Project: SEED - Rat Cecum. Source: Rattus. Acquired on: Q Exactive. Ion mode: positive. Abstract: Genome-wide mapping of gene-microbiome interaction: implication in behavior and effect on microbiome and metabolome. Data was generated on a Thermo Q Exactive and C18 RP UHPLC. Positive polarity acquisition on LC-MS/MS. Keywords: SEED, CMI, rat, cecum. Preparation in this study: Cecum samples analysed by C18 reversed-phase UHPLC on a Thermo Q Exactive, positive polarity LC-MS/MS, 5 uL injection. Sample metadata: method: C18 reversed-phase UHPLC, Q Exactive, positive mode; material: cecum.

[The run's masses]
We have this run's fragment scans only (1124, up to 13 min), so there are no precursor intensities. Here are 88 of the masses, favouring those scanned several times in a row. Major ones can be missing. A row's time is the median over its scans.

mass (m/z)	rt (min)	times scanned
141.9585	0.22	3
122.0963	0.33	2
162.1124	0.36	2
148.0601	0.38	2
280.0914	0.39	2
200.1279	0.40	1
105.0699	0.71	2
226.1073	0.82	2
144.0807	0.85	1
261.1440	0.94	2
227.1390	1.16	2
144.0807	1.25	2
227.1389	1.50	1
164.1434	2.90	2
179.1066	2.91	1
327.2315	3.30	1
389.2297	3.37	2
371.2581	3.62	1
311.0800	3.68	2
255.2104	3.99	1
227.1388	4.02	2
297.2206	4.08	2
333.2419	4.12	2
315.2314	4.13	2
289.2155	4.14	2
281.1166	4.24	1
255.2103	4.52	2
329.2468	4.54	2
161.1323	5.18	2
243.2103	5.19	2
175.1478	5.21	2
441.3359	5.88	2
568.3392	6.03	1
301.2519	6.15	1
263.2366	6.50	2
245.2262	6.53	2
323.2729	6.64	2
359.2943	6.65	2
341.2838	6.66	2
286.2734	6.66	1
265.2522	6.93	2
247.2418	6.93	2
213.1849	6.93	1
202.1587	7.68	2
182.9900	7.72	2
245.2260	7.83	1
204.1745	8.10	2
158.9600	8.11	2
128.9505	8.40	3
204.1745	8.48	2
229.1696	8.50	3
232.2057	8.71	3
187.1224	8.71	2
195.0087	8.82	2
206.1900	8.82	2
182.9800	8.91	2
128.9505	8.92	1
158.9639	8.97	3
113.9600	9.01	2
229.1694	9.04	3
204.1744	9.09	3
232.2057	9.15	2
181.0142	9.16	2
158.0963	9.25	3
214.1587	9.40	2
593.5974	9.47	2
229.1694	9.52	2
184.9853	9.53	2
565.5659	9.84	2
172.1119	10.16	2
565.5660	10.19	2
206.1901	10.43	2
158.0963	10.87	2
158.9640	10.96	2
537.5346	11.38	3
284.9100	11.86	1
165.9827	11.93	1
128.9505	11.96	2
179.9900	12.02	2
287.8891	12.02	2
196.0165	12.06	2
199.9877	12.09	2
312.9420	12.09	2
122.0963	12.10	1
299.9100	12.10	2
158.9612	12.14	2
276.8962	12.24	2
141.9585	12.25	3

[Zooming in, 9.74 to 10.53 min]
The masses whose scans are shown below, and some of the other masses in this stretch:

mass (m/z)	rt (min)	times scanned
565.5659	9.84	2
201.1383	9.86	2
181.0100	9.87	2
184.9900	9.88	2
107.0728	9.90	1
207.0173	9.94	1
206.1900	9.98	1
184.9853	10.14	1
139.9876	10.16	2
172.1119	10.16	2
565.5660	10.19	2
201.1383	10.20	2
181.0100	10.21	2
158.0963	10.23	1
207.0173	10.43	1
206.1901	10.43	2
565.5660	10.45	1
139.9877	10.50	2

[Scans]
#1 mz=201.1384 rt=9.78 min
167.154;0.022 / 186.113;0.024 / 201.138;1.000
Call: Tentative composition C13H17N2+. This scan alone may not settle the call.

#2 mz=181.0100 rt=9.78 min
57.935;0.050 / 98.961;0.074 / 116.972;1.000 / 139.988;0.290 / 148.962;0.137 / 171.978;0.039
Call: Reads as inorganic or metal-containing ion.

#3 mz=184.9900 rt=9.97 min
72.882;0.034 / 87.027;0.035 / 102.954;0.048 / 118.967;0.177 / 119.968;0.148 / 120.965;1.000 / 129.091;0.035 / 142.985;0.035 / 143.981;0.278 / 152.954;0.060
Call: Reads as inorganic or metal-containing ion.

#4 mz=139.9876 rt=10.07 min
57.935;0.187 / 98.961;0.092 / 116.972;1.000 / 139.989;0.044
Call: Reads as inorganic or metal-containing ion.

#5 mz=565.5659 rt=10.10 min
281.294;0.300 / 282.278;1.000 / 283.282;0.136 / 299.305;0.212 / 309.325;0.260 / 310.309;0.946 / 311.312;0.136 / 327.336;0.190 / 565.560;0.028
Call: Likely N-[2-(hexadecanoylamino)ethyl]octadecanamide, CCCCCCCCCCCCCCCCCC(=O)NCCNC(=O)CCCCCCCCCCCCCCC or a close isomer (C36H72N2O2, [M+H]+). Likely class: Fatty Acyls.
Peak assignments: 281.294 C18H37N2+; 282.278 C18H36NO+; 299.305 C18H39N2O+; 309.325 C20H41N2+; 310.309 C20H40NO+; 327.336 C20H43N2O+; 565.560 precursor

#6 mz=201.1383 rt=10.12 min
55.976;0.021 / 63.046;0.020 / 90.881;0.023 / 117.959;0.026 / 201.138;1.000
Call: Tentative composition C13H17N2+. This scan alone may not settle the call.

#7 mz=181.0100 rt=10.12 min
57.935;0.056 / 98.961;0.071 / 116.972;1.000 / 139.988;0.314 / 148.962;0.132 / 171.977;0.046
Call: Reads as inorganic or metal-containing ion.

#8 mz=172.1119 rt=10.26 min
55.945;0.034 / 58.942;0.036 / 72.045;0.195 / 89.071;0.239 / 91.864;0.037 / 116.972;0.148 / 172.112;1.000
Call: Tentative composition C12H14N+. This scan alone may not settle the call.

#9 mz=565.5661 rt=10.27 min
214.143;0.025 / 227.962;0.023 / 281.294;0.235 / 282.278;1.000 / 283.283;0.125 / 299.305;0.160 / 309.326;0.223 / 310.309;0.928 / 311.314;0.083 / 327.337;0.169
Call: Likely N-[2-(hexadecanoylamino)ethyl]octadecanamide, CCCCCCCCCCCCCCCCCC(=O)NCCNC(=O)CCCCCCCCCCCCCCC or a close isomer (C36H72N2O2, [M+H]+). Likely class: Fatty Acyls.
Peak assignments: 281.294 C18H37N2+; 282.278 C18H36NO+; 299.305 C18H39N2O+; 309.326 C20H41N2+; 310.309 C20H40NO+; 327.337 C20H43N2O+

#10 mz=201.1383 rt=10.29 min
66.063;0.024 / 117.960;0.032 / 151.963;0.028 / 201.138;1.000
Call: Tentative composition C13H17N2+. This scan alone may not settle the call.

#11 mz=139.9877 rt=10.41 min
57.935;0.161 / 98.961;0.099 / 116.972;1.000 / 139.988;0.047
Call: Reads as inorganic or metal-containing ion.

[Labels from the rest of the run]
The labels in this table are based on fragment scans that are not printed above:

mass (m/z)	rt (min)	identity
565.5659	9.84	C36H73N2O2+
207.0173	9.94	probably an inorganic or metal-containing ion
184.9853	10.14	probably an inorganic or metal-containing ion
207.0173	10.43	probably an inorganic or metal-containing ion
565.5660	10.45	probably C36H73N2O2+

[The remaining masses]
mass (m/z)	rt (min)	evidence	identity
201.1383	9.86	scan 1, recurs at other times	tentatively C13H17N2+ (perhaps background, or a peak's tail)
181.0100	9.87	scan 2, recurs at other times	probably an inorganic or metal-containing ion (perhaps background, or a peak's tail)
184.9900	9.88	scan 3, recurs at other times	probably an inorganic or metal-containing ion (perhaps background, or a peak's tail)
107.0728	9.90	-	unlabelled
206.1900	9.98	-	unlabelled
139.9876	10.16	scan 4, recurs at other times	probably an inorganic or metal-containing ion (perhaps background, or a peak's tail)
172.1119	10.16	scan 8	tentatively C12H14N+
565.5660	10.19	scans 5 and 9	likely N-[2-(hexadecanoylamino)ethyl]octadecanamide or an isomer, C36H72N2O2 [M+H]+, usually a lab contaminant
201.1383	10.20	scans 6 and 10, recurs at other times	tentatively C13H17N2+ (perhaps background, or a peak's tail)
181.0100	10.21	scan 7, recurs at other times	probably an inorganic or metal-containing ion (perhaps background, or a peak's tail)
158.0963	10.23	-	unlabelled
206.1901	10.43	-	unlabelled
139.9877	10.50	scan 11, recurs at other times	probably an inorganic or metal-containing ion (perhaps background, or a peak's tail)